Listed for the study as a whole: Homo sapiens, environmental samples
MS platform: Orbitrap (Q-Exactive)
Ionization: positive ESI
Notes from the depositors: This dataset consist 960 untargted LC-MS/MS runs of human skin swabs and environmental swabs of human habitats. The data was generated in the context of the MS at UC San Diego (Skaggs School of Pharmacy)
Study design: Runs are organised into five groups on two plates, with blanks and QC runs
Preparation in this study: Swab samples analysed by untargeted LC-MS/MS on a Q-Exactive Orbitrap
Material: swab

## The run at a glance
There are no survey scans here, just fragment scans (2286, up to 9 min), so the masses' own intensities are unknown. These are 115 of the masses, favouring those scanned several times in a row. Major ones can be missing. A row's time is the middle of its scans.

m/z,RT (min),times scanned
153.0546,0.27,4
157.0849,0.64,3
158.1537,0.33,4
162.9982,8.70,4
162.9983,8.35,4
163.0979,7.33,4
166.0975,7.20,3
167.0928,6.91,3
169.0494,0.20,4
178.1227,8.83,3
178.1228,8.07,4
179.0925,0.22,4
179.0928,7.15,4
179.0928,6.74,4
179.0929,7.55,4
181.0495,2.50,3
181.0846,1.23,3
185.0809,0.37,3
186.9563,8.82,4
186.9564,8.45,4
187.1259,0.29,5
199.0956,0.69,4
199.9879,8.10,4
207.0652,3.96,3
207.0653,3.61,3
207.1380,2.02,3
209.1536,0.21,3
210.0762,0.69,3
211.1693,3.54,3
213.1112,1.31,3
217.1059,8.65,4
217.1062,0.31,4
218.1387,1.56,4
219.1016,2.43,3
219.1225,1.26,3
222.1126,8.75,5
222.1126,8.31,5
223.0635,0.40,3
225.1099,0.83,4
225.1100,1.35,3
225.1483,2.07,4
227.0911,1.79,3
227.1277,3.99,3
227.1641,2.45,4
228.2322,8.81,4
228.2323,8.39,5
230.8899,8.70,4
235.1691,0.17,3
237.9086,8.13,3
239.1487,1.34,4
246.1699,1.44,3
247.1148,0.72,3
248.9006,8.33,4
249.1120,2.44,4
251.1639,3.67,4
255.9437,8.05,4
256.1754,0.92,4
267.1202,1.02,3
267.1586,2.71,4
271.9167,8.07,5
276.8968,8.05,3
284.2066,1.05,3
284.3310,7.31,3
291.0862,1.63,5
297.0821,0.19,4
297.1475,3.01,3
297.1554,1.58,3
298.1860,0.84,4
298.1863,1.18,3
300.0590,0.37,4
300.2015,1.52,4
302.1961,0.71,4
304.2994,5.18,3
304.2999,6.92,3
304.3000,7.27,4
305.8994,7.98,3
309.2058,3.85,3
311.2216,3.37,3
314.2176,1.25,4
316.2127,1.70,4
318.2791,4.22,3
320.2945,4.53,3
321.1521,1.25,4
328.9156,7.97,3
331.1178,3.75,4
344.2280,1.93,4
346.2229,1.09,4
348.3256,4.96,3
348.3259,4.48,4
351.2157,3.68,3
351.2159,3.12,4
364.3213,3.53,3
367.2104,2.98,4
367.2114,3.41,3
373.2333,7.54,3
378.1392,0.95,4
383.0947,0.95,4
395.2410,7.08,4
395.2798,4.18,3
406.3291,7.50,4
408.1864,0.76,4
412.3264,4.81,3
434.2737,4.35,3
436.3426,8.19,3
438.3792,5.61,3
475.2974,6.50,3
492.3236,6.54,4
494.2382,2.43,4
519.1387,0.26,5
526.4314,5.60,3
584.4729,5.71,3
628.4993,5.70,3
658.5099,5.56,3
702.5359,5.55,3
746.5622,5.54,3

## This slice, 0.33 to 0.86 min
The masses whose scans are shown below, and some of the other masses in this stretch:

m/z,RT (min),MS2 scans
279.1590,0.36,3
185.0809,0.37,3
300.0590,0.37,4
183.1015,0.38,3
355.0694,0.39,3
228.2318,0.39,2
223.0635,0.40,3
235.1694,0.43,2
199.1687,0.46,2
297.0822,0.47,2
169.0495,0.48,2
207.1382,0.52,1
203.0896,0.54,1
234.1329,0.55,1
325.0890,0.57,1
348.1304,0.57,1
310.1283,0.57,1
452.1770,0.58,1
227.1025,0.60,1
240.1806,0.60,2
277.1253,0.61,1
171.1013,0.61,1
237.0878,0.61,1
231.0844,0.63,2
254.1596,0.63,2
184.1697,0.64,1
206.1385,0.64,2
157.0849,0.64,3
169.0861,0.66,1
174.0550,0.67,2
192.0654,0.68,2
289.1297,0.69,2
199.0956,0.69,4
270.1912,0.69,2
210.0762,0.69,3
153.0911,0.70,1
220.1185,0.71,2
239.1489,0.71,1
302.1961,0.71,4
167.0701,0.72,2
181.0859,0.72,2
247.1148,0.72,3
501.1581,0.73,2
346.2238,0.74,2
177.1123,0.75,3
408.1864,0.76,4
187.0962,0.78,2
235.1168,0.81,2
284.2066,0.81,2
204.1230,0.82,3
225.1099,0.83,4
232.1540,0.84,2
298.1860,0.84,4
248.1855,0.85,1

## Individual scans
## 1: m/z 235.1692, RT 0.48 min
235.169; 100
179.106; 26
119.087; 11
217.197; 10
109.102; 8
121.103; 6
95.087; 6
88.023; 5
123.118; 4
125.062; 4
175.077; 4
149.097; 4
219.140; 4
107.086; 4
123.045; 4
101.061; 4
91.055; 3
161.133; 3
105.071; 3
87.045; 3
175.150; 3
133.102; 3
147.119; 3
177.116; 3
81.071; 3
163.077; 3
The ion is C15H23O2+. This scan alone may not settle the call.

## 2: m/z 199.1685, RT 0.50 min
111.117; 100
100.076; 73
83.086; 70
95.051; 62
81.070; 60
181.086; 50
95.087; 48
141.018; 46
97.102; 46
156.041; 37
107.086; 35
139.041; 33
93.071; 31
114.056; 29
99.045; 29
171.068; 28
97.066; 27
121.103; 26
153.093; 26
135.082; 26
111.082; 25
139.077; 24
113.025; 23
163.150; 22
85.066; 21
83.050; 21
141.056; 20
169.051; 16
The ion is C12H23O2+.

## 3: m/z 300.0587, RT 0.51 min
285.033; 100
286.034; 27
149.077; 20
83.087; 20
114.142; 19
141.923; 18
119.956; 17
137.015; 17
Reads as siloxane background ion. This scan alone may not settle the call.

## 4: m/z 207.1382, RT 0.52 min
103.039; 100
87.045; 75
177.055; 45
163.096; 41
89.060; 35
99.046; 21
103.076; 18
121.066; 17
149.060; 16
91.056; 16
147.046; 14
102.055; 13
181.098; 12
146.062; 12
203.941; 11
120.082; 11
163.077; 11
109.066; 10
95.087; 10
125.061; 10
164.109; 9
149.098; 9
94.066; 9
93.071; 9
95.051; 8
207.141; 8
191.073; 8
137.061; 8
Fragments with one fitting formula: 103.076 C5H11O2+, 89.060 C4H9O2+, 87.045 C4H7O2+. Often a marker: 89.060 (polyethylene glycol unit); isomers are possible.

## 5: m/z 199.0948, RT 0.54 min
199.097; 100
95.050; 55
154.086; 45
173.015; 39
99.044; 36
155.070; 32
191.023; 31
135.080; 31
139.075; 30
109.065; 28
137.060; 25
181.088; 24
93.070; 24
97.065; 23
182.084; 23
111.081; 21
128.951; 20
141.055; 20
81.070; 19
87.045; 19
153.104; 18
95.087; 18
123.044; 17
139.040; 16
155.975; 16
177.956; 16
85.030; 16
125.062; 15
Ion C10H15O4+, likely [M+H]+ of C10H14O4; structure open.
Peak assignments:
81.070 C6H9+
87.045 C4H7O2+
93.070 C7H9+
95.050 C6H7O+
97.065 C6H9O+
99.044 C5H7O2+
109.065 C7H9O+ (loss of C3H6O3)
111.081 C7H11O+ (loss of C3H4O3)
123.044 C7H7O2+ (loss of C3H8O2)
135.080 C9H11O+ (loss of CH2O2 + H2O)
137.060 C8H9O2+ (loss of C2H6O2)
139.040 C7H7O3+ (loss of C3H8O)
139.075 C8H11O2+ (loss of C2H4O2)
141.055 C7H9O3+ (loss of C3H6O)
155.070 C8H11O3+ (loss of C2H4O)
199.097 C10H15O4+ precursor

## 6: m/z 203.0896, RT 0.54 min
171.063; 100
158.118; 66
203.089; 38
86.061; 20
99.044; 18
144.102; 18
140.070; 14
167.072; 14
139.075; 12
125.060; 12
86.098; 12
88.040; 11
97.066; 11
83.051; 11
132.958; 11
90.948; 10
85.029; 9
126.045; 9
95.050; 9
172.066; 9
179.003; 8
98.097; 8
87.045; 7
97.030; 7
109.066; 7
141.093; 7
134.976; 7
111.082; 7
Mass differences fit CH4O to 171.063. Fragments with one fitting formula: 98.097 C6H12N+, 86.061 C4H8NO+.

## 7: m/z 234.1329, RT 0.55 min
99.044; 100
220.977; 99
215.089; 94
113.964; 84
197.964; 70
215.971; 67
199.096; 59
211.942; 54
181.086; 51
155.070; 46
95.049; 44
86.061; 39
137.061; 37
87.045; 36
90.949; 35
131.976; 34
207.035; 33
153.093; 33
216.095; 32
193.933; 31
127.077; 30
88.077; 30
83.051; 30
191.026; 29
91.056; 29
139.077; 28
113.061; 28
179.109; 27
Ion C10H20NO5+, likely [M+NH4]+ of C10H16O5; structure open. Some main peaks are unassigned, so the spectrum may be mixed.

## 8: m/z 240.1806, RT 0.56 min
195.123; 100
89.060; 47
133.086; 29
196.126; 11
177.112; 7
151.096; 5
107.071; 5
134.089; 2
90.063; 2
Likely 3,6,9,12-Tetraoxatetradecan-1-ol, CCOCCOCCOCCOCCO (C10H22O5, [M+NH4]+). Likely class: Organooxygen compounds.
Peak assignments:
89.060 C4H9O2+
107.071 C4H11O3+ (*OCCOCCO)
151.096 C6H15O4+ (*OCCOCCOCCO)
177.112 C8H17O4+
195.123 C8H19O5+ (loss of C2H7N)
Candidates for C10H22O5 [M+NH4]+, with the chance of each:
3,6,9,12-Tetraoxatetradecan-1-ol, CCOCCOCCOCCOCCO (0.73)
something else (0.27)

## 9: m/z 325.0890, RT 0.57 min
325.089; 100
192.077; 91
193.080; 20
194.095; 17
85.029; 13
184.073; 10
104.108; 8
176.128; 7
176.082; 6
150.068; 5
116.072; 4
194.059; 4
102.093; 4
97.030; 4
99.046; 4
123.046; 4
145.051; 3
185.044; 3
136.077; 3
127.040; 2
Ion formula probably C13H18NaO8+.
Peak assignments:
85.029 C4H5O2+
325.089 C13H18NaO8+ precursor

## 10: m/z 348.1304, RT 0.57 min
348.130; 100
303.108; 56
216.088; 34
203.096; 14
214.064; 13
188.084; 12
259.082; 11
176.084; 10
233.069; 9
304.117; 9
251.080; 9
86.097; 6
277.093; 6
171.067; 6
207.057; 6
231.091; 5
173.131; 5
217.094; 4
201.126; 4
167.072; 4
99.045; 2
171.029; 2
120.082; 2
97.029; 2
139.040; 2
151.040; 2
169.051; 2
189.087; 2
Likely Kinetin Riboside, OCC1OC(n2cnc3c(NCc4ccco4)ncnc32)C(O)C1O or a close isomer (C15H17N5O5, [M+H]+).
Peak assignments:
86.097 C5H12N+
171.067 C9H7N4+
216.088 C10H10N5O+
259.082 C12H11N4O3+ (loss of C3H7NO2)
277.093 C12H13N4O4+ (loss of C3H5NO)
303.108 C14H15N4O4+ (loss of CH3NO)
304.117 C14H16N4O4+•
348.130 C15H18N5O5+ precursor
Candidates for C15H17N5O5 [M+H]+, with the chance of each:
Kinetin Riboside, OCC1OC(n2cnc3c(NCc4ccco4)ncnc32)C(O)C1O (0.48)
CC#Cc1nc(N)c2c(C(N)=O)cn(C3OC(CO)C(O)C3O)c2n1 (0.06)
something else (0.46)

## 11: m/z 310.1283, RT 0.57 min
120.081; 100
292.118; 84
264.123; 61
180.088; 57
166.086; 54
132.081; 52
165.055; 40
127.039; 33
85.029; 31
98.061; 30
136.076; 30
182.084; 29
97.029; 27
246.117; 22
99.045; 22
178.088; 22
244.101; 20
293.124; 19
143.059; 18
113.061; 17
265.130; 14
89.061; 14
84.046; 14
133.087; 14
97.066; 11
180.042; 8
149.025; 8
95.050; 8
Mass differences fit H2O to 292.118, CH2O2 to 264.123. Fragments with one fitting formula: 136.076 C8H10NO+, 132.081 C9H10N+, 127.039 C6H7O3+, 120.081 C8H10N+, 98.061 C5H8NO+, 97.029 C5H5O2+, 85.029 C4H5O2+. Often a marker: 136.076 (tyrosine immonium), 120.081 (phenylalanine immonium); isomers are possible.

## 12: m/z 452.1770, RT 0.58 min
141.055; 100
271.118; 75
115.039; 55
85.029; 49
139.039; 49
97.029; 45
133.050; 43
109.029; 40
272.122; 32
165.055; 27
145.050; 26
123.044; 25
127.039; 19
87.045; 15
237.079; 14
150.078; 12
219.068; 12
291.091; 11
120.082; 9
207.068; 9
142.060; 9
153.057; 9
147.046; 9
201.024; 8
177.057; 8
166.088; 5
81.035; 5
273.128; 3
Tentatively COc1cc(OC2OC(COC3OCC(O)(CO)C3O)C(O)C(O)C2O)ccc1O or a related isomer (C18H26O12, [M+NH4]+).
Peak assignments:
85.029 C4H5O2+
87.045 C4H7O2+
97.029 C5H5O2+
109.029 C6H5O2+
115.039 C5H7O3+
123.044 C7H7O2+
127.039 C6H7O3+
133.050 C5H9O4+
139.039 C7H7O3+
141.055 C7H9O3+
145.050 C6H9O4+
165.055 C9H9O3+
219.068 C15H9NO+•
237.079 C15H11NO2+•
271.118 C13H19O6+

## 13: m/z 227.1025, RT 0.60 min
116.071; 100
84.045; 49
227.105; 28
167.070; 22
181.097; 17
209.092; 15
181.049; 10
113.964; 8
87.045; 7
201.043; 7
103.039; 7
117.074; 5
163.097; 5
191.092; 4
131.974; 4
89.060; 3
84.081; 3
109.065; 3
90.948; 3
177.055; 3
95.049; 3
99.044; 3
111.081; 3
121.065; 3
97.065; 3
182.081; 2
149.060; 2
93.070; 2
[M+H]+ of C10H14N2O4. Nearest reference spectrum PyroGlu-Pro, O=C(O)C1CCCN1C(=O)C1CCC(=O)N1; the fit is partial, so an isomer is as likely. Class: Organic acids and derivatives > Carboxylic acids and derivatives.
Peak assignments:
84.045 C4H6NO+
84.081 C5H10N+
116.071 C5H10NO2+
167.070 C9H11O3+ (loss of CH4N2O)
181.097 C9H13N2O2+ (loss of CH2O2)
182.081 C9H12NO3+ (loss of CH3NO)
209.092 C10H13N2O3+ (loss of H2O)
227.105 C10H15N2O4+ precursor

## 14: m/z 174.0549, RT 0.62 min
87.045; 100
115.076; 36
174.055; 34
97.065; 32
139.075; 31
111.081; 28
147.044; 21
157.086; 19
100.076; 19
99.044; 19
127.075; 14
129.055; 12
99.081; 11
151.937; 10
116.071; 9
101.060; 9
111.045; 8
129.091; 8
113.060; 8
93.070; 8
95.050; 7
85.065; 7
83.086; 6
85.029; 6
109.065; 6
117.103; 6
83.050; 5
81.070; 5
The ion is C10H8NO2+. Another ion of the same compound would help confirm this. Some main peaks are unassigned, so the spectrum may be mixed.

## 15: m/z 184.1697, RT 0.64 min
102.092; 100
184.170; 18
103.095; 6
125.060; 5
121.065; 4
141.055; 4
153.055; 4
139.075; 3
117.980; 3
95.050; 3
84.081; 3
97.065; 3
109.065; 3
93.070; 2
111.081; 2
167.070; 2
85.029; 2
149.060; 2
Ion C11H22NO+, likely [M+H]+ of C11H21NO; structure open.
Peak assignments:
102.092 C5H12NO+ (loss of C6H10)
184.170 C11H22NO+ precursor

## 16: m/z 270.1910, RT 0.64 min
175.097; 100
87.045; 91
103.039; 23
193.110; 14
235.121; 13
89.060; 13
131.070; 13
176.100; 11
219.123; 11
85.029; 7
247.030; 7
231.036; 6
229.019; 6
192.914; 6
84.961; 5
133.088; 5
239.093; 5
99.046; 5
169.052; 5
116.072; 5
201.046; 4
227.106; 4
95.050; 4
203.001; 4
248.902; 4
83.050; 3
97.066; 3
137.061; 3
Ion C11H28NO6+, likely [M+NH4]+ of C11H24O6; structure open. This scan alone may not settle the call.
Peak assignments:
85.029 C4H5O2+
87.045 C4H7O2+
89.060 C4H9O2+
103.039 C4H7O3+
131.070 C6H11O3+
175.097 C8H15O4+

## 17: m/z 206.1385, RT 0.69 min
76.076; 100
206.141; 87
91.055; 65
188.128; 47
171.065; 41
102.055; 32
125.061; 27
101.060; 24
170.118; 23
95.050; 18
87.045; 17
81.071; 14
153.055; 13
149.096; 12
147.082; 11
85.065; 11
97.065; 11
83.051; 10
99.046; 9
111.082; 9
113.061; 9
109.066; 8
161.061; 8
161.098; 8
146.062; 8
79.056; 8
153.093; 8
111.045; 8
Mass differences fit H2O to 188.128, 2 H2O to 170.118. Ranked ion formulas (unconfirmed): C9H20NO4+ 0.96. Under C9H20NO4+: fragments: 188.128 C9H18NO3+, 170.118 C9H16NO2+, 102.055 C4H8NO2+, 101.060 C5H9O2+, 97.065 C6H9O+, 95.050 C6H7O+, 91.055 C7H7+, 85.065 C5H9O+, 76.076 C3H10NO+. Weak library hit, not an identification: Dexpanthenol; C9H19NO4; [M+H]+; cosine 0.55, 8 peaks.

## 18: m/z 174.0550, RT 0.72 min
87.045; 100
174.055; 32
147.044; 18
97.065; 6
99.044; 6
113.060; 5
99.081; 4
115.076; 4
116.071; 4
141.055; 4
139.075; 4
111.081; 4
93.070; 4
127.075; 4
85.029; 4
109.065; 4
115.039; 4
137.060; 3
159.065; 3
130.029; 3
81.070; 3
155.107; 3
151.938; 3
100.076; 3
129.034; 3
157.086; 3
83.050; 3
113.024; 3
The ion is C10H8NO2+. Another ion of the same compound would help confirm this.

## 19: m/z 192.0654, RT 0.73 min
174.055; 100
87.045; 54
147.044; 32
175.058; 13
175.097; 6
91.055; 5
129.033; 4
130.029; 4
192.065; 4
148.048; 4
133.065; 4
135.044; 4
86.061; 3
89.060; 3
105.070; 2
The ion is C10H10NO3+. Likely class: Isoindoles and derivatives.
Peak assignments:
87.045 C4H7O2+
91.055 C7H7+
129.033 C9H5O+ (loss of CH5NO2)
147.044 C9H7O2+ (loss of CH3NO)
174.055 C10H8NO2+ (loss of H2O)
192.065 C10H10NO3+ precursor

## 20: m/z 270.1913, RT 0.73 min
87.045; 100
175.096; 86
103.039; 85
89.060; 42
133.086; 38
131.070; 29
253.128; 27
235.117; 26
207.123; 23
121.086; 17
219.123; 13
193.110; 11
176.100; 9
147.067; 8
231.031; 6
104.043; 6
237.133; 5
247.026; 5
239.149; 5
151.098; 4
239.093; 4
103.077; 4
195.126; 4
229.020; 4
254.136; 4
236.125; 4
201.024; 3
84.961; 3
Ion C11H28NO6+, likely [M+NH4]+ of C11H24O6; structure open.
Peak assignments:
87.045 C4H7O2+
89.060 C4H9O2+
103.039 C4H7O3+
121.086 C5H13O3+
131.070 C6H11O3+
175.096 C8H15O4+
207.123 C9H19O5+
239.149 C10H23O6+ (loss of CH5N)

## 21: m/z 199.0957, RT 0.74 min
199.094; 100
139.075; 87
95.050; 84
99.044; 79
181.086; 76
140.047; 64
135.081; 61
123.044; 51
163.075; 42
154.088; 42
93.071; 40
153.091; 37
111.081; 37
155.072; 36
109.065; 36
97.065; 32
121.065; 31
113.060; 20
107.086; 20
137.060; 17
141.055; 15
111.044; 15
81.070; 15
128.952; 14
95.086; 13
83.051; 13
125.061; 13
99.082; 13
Mass differences fit H2O to 181.086, 2 H2O to 163.075, C2H4O2 to 139.075, CH2O2 + H2O to 135.081. Fragments with one fitting formula: 141.055 C7H9O3+, 135.081 C9H11O+, 123.044 C7H7O2+, 121.065 C8H9O+, 113.060 C6H9O2+, 111.081 C7H11O+, 111.044 C6H7O2+, 109.065 C7H9O+, 107.086 C8H11+, 99.044 C5H7O2+, 97.065 C6H9O+, 95.086 C7H11+, 95.050 C6H7O+, 81.070 C6H9+.

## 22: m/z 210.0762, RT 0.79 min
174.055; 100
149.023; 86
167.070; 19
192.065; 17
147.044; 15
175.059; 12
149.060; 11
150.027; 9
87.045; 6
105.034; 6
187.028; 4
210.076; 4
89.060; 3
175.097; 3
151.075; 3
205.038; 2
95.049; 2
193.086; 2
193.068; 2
Ion C10H12NO4+, likely [M+H]+ of C10H11NO4; structure open.
Peak assignments:
87.045 C4H7O2+
105.034 C7H5O+
147.044 C9H7O2+ (loss of CH5NO2)
149.023 C8H5O3+ (loss of C2H7NO)
149.060 C9H9O2+ (loss of CH3NO2)
167.070 C9H11O3+ (loss of HNCO)
174.055 C10H8NO2+ (loss of 2 H2O)
192.065 C10H10NO3+ (loss of H2O)
210.076 C10H12NO4+ precursor
Candidates for C10H11NO4 [M+H]+, with the chance of each:
2-(2-aminoethoxycarbonyl)benzoic acid, NCCOC(=O)c1ccccc1C(=O)O (0.07)
2-(2-hydroxyethylcarbamoyl)benzoic acid, O=C(O)c1ccccc1C(=O)NCCO (0.05)
something else (0.88)

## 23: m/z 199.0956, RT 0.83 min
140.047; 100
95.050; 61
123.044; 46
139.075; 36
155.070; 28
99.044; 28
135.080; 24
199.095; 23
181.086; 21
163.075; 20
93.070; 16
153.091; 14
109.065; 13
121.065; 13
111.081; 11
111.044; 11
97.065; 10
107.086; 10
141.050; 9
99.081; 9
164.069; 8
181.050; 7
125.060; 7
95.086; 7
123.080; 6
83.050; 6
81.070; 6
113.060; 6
Ion formula probably C10H15O4+. This scan alone may not settle the call.
Peak assignments:
81.070 C6H9+
83.050 C5H7O+
93.070 C7H9+
95.050 C6H7O+
95.086 C7H11+
97.065 C6H9O+
99.044 C5H7O2+
99.081 C6H11O+
107.086 C8H11+ (loss of C2H4O4)
109.065 C7H9O+ (loss of C3H6O3)
111.044 C6H7O2+ (loss of C4H8O2)
111.081 C7H11O+ (loss of C3H4O3)
113.060 C6H9O2+ (loss of C4H6O2)
121.065 C8H9O+ (loss of C2H6O3)
123.044 C7H7O2+ (loss of C3H8O2)
123.080 C8H11O+ (loss of C2H4O3)
125.060 C7H9O2+ (loss of C3H6O2)
135.080 C9H11O+ (loss of CH2O2 + H2O)
139.075 C8H11O2+ (loss of C2H4O2)
140.047 C7H8O3+•
153.091 C9H13O2+ (loss of CH2O2)
155.070 C8H11O3+ (loss of C2H4O)
163.075 C10H11O2+ (loss of 2 H2O)
181.086 C10H13O3+ (loss of H2O)
199.095 C10H15O4+ precursor

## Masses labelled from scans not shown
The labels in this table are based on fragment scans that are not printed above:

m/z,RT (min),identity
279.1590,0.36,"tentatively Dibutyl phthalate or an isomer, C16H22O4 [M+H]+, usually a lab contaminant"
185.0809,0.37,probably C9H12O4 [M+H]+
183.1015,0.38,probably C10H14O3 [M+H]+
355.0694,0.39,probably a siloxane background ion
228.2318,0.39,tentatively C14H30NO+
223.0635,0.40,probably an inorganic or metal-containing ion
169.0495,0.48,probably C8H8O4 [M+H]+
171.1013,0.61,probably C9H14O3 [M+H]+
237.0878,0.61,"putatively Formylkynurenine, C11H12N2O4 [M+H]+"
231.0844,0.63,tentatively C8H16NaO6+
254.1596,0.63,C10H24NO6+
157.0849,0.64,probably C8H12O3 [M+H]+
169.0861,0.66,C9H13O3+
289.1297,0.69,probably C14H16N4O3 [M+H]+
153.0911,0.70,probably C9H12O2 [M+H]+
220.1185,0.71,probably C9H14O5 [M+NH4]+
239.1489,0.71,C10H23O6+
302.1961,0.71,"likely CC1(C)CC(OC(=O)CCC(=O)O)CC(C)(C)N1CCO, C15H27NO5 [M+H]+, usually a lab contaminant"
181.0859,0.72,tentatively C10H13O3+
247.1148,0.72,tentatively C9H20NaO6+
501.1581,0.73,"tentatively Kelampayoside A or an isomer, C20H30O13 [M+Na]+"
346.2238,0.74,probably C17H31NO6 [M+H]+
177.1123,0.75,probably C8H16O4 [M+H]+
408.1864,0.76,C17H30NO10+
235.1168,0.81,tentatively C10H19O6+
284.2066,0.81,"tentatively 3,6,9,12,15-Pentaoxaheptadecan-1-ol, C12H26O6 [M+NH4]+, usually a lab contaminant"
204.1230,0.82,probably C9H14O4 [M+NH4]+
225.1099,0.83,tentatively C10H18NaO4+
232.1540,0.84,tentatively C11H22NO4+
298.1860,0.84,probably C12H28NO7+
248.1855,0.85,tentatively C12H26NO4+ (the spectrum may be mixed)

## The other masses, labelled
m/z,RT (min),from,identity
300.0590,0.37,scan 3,probably a siloxane background ion
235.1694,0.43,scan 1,probably C15H23O2+
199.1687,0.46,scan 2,probably C12H23O2+
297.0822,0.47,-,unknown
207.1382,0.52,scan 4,unknown
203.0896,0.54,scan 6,unknown
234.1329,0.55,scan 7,probably C10H16O5 [M+NH4]+ (the spectrum may be mixed)
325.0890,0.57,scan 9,tentatively C13H18NaO8+
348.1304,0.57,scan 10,"likely Kinetin Riboside or an isomer, C15H17N5O5 [M+H]+"
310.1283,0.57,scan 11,unknown
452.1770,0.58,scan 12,"tentatively COc1cc(OC2OC(COC3OCC(O)(CO)C3O)C(O)C(O)C2O)ccc1O or an isomer, C18H26O12 [M+NH4]+"
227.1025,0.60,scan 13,"tentatively PyroGlu-Pro or an isomer, C10H14N2O4 [M+H]+"
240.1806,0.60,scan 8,"likely 3,6,9,12-Tetraoxatetradecan-1-ol, C10H22O5 [M+NH4]+, usually a lab contaminant"
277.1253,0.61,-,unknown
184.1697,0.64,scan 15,probably C11H21NO [M+H]+
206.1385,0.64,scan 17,unknown
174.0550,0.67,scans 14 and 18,probably C10H8NO2+ (the spectrum may be mixed)
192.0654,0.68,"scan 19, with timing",probably [M+H-H2O]+ of the molecule that gives 210.0762 (C10H11NO4)
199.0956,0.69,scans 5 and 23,probably C10H14O4 [M+H]+
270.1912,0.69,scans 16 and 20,probably C11H24O6 [M+NH4]+
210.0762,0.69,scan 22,probably C10H11NO4 [M+H]+
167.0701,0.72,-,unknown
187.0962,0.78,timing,probably [M+H]+ of the molecule that gives 204.1230 (C9H14O4)

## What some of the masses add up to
- At 0.69 min, 2 masses probably come from one molecule, C10H11NO4: 210.0762 [M+H]+ and 192.0654 [M+H-H2O]+.
- At 0.82 min, 2 masses probably come from one molecule, C9H14O4: 204.1230 [M+NH4]+ and 187.0962 [M+H]+.